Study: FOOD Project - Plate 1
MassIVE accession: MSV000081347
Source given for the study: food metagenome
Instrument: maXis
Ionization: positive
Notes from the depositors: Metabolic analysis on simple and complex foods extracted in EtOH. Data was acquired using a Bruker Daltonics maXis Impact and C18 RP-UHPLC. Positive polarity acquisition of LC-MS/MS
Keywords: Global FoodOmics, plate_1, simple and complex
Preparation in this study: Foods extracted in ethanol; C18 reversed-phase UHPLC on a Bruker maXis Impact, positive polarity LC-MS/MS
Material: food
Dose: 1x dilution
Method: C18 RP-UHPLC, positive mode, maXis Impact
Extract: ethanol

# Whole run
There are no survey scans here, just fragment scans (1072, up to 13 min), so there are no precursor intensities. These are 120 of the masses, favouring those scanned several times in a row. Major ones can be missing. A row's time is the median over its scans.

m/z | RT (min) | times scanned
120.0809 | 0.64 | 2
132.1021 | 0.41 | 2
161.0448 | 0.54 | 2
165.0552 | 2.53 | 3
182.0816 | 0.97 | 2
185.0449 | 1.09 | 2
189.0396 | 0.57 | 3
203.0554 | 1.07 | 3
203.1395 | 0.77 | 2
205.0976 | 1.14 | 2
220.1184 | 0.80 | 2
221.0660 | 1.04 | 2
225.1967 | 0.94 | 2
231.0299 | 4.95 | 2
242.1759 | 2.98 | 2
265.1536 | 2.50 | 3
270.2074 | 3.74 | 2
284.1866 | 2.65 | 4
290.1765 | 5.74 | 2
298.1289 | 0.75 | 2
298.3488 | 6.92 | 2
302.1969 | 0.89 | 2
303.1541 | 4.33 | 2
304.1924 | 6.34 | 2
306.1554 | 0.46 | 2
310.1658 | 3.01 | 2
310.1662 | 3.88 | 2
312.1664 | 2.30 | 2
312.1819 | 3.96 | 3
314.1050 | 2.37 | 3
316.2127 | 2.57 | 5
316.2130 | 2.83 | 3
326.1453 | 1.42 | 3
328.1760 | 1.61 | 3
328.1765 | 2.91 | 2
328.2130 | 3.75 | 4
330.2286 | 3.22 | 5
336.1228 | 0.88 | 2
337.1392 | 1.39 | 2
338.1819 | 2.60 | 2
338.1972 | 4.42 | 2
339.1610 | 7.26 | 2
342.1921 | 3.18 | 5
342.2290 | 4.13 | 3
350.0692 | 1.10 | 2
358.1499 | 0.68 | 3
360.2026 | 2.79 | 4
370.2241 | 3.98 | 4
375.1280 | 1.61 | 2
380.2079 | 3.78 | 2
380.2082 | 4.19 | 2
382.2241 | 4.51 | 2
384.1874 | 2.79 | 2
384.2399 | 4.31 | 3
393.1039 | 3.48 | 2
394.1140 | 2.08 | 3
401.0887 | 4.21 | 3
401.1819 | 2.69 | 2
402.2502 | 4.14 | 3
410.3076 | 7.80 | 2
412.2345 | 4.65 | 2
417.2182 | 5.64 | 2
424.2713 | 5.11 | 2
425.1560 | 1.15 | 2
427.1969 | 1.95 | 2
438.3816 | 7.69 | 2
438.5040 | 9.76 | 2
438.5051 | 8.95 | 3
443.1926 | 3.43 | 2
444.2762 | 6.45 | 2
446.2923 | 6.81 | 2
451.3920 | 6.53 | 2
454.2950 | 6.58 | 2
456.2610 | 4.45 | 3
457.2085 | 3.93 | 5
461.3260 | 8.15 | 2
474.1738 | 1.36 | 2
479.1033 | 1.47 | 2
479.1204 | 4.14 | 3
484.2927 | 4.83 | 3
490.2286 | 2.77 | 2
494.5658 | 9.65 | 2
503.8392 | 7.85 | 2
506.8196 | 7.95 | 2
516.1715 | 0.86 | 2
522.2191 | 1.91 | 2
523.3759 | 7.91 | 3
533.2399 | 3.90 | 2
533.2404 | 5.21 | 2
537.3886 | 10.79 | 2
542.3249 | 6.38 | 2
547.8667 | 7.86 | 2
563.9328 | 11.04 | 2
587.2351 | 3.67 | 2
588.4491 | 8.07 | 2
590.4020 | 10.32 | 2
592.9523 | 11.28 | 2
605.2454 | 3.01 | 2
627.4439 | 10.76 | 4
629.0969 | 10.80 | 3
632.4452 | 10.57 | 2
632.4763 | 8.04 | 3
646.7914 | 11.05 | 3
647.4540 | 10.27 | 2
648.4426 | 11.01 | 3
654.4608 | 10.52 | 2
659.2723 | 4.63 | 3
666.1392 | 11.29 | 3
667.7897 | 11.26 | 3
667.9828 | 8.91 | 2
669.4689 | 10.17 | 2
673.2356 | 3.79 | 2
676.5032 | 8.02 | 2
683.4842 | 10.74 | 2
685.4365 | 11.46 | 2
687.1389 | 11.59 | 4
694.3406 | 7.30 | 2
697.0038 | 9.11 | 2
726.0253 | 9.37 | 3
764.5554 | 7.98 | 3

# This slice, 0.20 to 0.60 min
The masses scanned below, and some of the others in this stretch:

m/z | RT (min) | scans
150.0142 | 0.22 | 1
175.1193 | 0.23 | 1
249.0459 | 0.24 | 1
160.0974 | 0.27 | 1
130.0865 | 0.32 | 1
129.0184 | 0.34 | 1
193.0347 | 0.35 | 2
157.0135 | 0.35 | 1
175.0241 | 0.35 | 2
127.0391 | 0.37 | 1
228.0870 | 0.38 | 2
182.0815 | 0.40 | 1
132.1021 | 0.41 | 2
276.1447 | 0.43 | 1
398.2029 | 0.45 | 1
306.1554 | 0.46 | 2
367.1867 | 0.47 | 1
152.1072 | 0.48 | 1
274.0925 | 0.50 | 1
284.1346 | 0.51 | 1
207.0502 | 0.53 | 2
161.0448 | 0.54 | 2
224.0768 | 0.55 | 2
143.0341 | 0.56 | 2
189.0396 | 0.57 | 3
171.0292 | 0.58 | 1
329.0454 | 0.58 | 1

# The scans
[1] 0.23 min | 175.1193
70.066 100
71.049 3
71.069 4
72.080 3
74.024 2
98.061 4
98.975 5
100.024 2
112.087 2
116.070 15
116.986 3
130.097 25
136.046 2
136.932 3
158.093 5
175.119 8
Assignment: Likely Arginine, NC(N)=NCCCC(N)C(=O)O (C6H14N4O2, [M+H]+). Likely class: Carboxylic acids and derivatives.
Candidates for C6H14N4O2 [M+H]+, with the chance of each:
  Arginine, NC(N)=NCCCC(N)C(=O)O 82%
  not listed 18%
Peak assignments:
  m/z 70.066 C4H8N+
  m/z 116.070 C5H10NO2+ from *CCCC(N)C(=O)O
  m/z 130.097 C5H12N3O+ loss of CH3NO
  m/z 158.093 C6H12N3O2+ loss of NH3
  m/z 175.119 C6H15N4O2+ (precursor)

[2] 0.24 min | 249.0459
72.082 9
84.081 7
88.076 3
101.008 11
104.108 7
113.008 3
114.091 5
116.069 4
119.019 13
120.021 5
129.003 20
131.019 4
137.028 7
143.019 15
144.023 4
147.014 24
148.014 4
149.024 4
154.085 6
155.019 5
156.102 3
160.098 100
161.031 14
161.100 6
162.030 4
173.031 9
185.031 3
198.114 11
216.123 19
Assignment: Unassigned.

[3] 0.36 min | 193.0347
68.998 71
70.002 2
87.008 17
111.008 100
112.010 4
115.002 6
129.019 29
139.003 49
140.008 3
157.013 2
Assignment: Putatively Citric acid (C6H8O7, [M+H]+): O=C(O)CC(O)(CC(=O)O)C(=O)O.
Peak assignments:
  m/z 68.998 C3HO2+
  m/z 87.008 C3H3O3+
  m/z 111.008 C5H3O3+
  m/z 115.002 C4H3O4+ loss of C2H6O3
  m/z 129.019 C5H5O4+ loss of CH2O2 + H2O

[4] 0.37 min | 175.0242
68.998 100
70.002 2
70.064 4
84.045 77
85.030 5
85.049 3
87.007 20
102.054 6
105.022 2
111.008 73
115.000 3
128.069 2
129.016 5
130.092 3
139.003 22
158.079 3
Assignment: Comes out with scan 3, and the two masses fit one molecule, C6H8O7, as [M+H]+ there and [M+H-H2O]+ here. So this ion is probably C6H7O6+.
Peak assignments:
  m/z 68.998 C3HO2+
  m/z 87.007 C3H3O3+ loss of C3H4O3
  m/z 111.008 C5H3O3+ loss of CH2O2 + H2O

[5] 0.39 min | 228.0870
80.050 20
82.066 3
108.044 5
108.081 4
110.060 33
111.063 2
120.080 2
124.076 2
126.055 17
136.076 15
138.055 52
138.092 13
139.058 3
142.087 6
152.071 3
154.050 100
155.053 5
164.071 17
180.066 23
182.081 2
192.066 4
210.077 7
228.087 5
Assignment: Ion formula C10H14NO5+; adduct and structure open.
Peak assignments:
  m/z 80.050 C5H6N+
  m/z 108.044 C6H6NO+
  m/z 110.060 C6H8NO+
  m/z 126.055 C6H8NO2+
  m/z 136.076 C8H10NO+ loss of C2H4O4
  m/z 138.055 C7H8NO2+ loss of C3H6O3
  m/z 138.092 C8H12NO+ loss of C2H2O4
  m/z 142.087 C7H12NO2+ loss of C3H2O3
  m/z 154.050 C7H8NO3+ loss of C3H6O2
  m/z 164.071 C9H10NO2+ loss of CH2O2 + H2O
  m/z 180.066 C9H10NO3+ loss of CH4O2
  m/z 192.066 C10H10NO3+ loss of 2 H2O
  m/z 210.077 C10H12NO4+ loss of H2O
  m/z 228.087 C10H14NO5+ (precursor)

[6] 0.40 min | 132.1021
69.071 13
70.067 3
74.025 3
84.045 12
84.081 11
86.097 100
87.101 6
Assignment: Tentatively Leucine, CC(C)CC(N)C(=O)O or a related isomer (C6H13NO2, [M+H]+).
Peak assignments:
  m/z 69.071 C5H9+ loss of CH5NO2
  m/z 84.045 C4H6NO+
  m/z 84.081 C5H10N+ loss of CH4O2
  m/z 86.097 C5H12N+ loss of CH2O2

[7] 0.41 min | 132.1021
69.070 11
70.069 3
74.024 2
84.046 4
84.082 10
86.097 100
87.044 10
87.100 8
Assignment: Tentatively Leucine, CC(C)CC(N)C(=O)O or a related isomer (C6H13NO2, [M+H]+).
Peak assignments:
  m/z 69.070 C5H9+ loss of CH5NO2
  m/z 84.082 C5H10N+ loss of CH4O2
  m/z 86.097 C5H12N+ loss of CH2O2
  m/z 87.044 C4H7O2+ loss of C2H7N

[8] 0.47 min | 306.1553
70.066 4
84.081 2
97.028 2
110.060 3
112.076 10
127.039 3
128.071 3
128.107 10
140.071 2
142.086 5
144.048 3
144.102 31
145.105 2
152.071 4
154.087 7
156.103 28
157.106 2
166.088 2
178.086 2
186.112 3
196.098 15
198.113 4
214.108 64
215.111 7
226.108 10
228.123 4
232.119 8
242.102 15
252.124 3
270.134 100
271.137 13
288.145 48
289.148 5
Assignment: C13H24NO7+; most likely C13H23NO7 as [M+H]+. No structure assigned. Likely class: Carboxylic acids and derivatives.
Candidates for C13H23NO7 [M+H]+, with the chance of each:
  CCOC(=O)C1CCCN1CC(=O)C(O)C(O)C(O)CO (in silico) 15%
  CCOC(=O)C1CCCN1CC1(O)OC(CO)C(O)C1O (in silico) 3%
  CCOC(=O)C1CCCN1CC1(O)OCC(O)C(O)C1O (in silico) 3%
  not listed 79%
Peak assignments:
  m/z 112.076 C6H10NO+
  m/z 128.107 C7H14NO+
  m/z 142.086 C7H12NO2+
  m/z 144.102 C7H14NO2+
  m/z 152.071 C8H10NO2+
  m/z 154.087 C8H12NO2+
  m/z 156.103 C8H14NO2+
  m/z 196.098 C10H14NO3+
  m/z 198.113 C10H16NO3+
  m/z 214.108 C10H16NO4+ loss of C3H8O3
  m/z 226.108 C11H16NO4+
  m/z 228.123 C11H18NO4+ loss of C2H6O3
  m/z 232.119 C10H18NO5+ loss of C3H6O2
  m/z 242.102 C11H16NO5+
  m/z 270.134 C13H20NO5+ loss of 2 H2O
  m/z 288.145 C13H22NO6+ loss of H2O

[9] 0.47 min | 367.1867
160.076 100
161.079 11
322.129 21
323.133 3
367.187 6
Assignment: Tentatively CN(C)CCc1c[nH]c2ccc(OC3OC(CO)C(O)C(O)C3O)cc12 or a related isomer (C18H26N2O6, [M+H]+).
Peak assignments:
  m/z 160.076 C10H10NO+
  m/z 322.129 C16H20NO6+ loss of C2H7N
  m/z 367.187 C18H27N2O6+ (precursor)

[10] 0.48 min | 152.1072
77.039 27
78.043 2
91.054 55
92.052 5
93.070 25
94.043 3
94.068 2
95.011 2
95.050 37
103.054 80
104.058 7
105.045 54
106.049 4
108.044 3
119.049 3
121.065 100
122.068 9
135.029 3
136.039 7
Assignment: Neutral formula C9H13NO ([M+H]+); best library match N-Methyltyramine, SMILES c1cc(O)ccc1CCNC. (Benzene and substituted derivatives).
Peak assignments:
  m/z 77.039 C6H5+ phenyl
  m/z 91.054 C7H7+ benzyl/tropylium
  m/z 93.070 C7H9+ loss of C2H5NO
  m/z 95.050 C6H7O+ from *c1ccc(O)cc1
  m/z 103.054 C8H7+
  m/z 121.065 C8H9O+ loss of CH5N

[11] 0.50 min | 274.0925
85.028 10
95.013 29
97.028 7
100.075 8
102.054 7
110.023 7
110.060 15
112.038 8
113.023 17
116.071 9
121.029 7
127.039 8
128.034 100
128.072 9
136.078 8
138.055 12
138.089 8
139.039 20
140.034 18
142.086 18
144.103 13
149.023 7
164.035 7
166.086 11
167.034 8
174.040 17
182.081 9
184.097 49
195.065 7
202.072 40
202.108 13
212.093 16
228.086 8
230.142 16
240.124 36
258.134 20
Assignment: Tentative composition C11H16NO7+.
Peak assignments:
  m/z 85.028 C4H5O2+
  m/z 95.013 C5H3O2+
  m/z 97.028 C5H5O2+
  m/z 110.060 C6H8NO+
  m/z 113.023 C5H5O3+
  m/z 116.071 C5H10NO2+
  m/z 121.029 C7H5O2+
  m/z 127.039 C6H7O3+
  m/z 128.034 C5H6NO3+
  m/z 128.072 C6H10NO2+
  m/z 138.055 C7H8NO2+
  m/z 139.039 C7H7O3+
  m/z 140.034 C6H6NO3+
  m/z 142.086 C7H12NO2+
  m/z 144.103 C7H14NO2+
  m/z 149.023 C8H5O3+
  m/z 164.035 C8H6NO3+
  m/z 166.086 C9H12NO2+
  m/z 167.034 C8H7O4+
  m/z 174.040 C6H8NO5+
  m/z 182.081 C9H12NO3+ loss of C2H4O4
  m/z 184.097 C9H14NO3+ loss of C2H2O4
  m/z 195.065 C10H11O4+ loss of CH5NO3
  m/z 202.072 C8H12NO5+ loss of C3H4O2
  m/z 202.108 C9H16NO4+ loss of C2O3
  m/z 212.093 C10H14NO4+ loss of CH2O3
  m/z 228.086 C10H14NO5+ loss of CH2O2

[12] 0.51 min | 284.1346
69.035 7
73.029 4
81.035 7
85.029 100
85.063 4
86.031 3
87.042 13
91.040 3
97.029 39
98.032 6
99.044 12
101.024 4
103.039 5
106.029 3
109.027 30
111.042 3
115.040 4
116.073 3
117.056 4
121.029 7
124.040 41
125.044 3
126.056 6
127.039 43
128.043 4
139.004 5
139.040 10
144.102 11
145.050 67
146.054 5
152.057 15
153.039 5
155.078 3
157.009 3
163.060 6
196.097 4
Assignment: Fragments with one fitting formula: 103.039 C4H7O3+, 81.035 C5H5O+, 69.035 C4H5O+.

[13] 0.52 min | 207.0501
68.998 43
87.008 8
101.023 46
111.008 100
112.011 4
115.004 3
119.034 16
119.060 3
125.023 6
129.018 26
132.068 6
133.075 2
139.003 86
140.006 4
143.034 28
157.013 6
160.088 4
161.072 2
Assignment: C7H11O7+; most likely C7H10O7 as [M+H]+. No structure assigned. Likely class: Carboxylic acids and derivatives.
Candidates for C7H10O7 [M+H]+, with the chance of each:
  2-hydroxy-2-(2-methoxy-2-oxoethyl)butanedioic acid, COC(=O)CC(O)(CC(=O)O)C(=O)O 37%
  3-Hydroxy-3-(methoxycarbonyl)pentanedioic acid, COC(=O)C(O)(CC(=O)O)CC(=O)O 6%
  not listed 57%
Peak assignments:
  m/z 68.998 C3HO2+
  m/z 87.008 C3H3O3+
  m/z 101.023 C4H5O3+
  m/z 111.008 C5H3O3+
  m/z 119.034 C4H7O4+ loss of C3H4O3
  m/z 125.023 C6H5O3+
  m/z 129.018 C5H5O4+ loss of C2H6O3
  m/z 143.034 C6H7O4+ loss of CH2O2 + H2O
  m/z 157.013 C6H5O5+

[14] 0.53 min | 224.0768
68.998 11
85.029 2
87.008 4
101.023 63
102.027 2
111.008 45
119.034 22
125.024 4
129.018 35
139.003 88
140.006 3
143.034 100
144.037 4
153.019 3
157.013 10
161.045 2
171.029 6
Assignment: Comes out with scan 13, and the two masses fit one molecule, C7H10O7, as [M+H]+ there and [M+NH4]+ here. The ion is then C7H14NO7+.
Candidates for C7H10O7 [M+NH4]+, with the chance of each:
  3-Hydroxy-3-(methoxycarbonyl)pentanedioic acid, COC(=O)C(O)(CC(=O)O)CC(=O)O 27%
  2-hydroxy-2-(2-methoxy-2-oxoethyl)butanedioic acid, COC(=O)CC(O)(CC(=O)O)C(=O)O 7%
  not listed 66%
Peak assignments:
  m/z 68.998 C3HO2+
  m/z 101.023 C4H5O3+
  m/z 111.008 C5H3O3+
  m/z 119.034 C4H7O4+
  m/z 129.018 C5H5O4+
  m/z 143.034 C6H7O4+
  m/z 157.013 C6H5O5+
  m/z 171.029 C7H7O5+ loss of 2 H2O + NH3

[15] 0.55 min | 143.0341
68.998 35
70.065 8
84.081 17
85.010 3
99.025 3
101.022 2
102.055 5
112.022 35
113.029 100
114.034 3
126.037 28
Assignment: Unassigned.

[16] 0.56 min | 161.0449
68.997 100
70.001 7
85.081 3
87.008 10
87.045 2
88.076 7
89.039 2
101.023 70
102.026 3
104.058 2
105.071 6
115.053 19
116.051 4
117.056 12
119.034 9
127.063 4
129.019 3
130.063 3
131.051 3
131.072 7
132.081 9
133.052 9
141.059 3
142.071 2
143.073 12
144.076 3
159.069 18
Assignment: C6H9O5+; most likely C6H8O5 as [M+H]+. No structure assigned.
Candidates for C6H8O5 [M+H]+, with the chance of each:
  Dimethyl 2-oxosuccinate, COC(=O)CC(=O)C(=O)OC 17%
  5-methoxy-3,5-dioxopentanoic acid, COC(=O)CC(=O)CC(=O)O 5%
  3-O-acetyl 1-O-methyl propanedioate, COC(=O)CC(=O)OC(C)=O 4%
  not listed 74%
Peak assignments:
  m/z 68.997 C3HO2+ loss of C3H8O3
  m/z 87.008 C3H3O3+ loss of C3H6O2
  m/z 101.023 C4H5O3+ loss of C2H4O2
  m/z 117.056 C5H9O3+ loss of CO2
  m/z 119.034 C4H7O4+ loss of C2H2O

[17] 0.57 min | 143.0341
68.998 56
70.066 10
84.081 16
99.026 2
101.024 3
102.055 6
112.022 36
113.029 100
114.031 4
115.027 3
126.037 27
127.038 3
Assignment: Not annotated.

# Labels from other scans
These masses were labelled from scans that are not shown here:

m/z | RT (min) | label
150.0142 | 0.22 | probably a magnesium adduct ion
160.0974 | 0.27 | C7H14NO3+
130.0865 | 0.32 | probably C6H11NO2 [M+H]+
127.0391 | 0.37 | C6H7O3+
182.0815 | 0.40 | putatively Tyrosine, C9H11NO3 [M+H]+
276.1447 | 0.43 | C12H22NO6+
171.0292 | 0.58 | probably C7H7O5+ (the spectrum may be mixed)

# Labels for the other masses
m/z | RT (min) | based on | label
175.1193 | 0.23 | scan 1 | likely Arginine, C6H14N4O2 [M+H]+
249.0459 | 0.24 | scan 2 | unassigned
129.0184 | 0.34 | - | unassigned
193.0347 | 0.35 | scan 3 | putatively Citric acid, C6H8O7 [M+H]+
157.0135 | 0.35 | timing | probably [M+H-2H2O]+ of the molecule that gives 193.0347 (putatively Citric acid)
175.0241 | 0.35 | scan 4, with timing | probably [M+H-H2O]+ of the molecule that gives 193.0347 (putatively Citric acid)
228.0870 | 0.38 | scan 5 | C10H14NO5+
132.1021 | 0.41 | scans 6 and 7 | tentatively Leucine or an isomer, C6H13NO2 [M+H]+
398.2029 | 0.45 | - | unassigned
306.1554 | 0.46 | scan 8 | probably C13H23NO7 [M+H]+
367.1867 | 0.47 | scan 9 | tentatively CN(C)CCc1c[nH]c2ccc(OC3OC(CO)C(O)C(O)C3O)cc12 or an isomer, C18H26N2O6 [M+H]+
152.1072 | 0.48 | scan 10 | putatively N-Methyltyramine, C9H13NO [M+H]+
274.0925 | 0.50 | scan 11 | tentatively C11H16NO7+
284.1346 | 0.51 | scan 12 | unassigned
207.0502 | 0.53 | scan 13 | probably C7H10O7 [M+H]+
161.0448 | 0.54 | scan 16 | probably C6H8O5 [M+H]+
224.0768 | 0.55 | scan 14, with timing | probably [M+NH4]+ of the molecule that gives 207.0502 (C7H10O7)
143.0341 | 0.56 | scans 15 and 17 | unassigned
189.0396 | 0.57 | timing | probably [M+H-H2O]+ of the molecule that gives 207.0502 (C7H10O7)
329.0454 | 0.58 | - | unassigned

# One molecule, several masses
- At 0.35 min, 3 masses probably come from one molecule, putatively Citric acid (C6H8O7): 193.0347 [M+H]+, 175.0241 [M+H-H2O]+ and 157.0135 [M+H-2H2O]+.
- At 0.53 min, 3 masses probably come from one molecule, C7H10O7: 207.0502 [M+H]+, 224.0768 [M+NH4]+ and 189.0396 [M+H-H2O]+.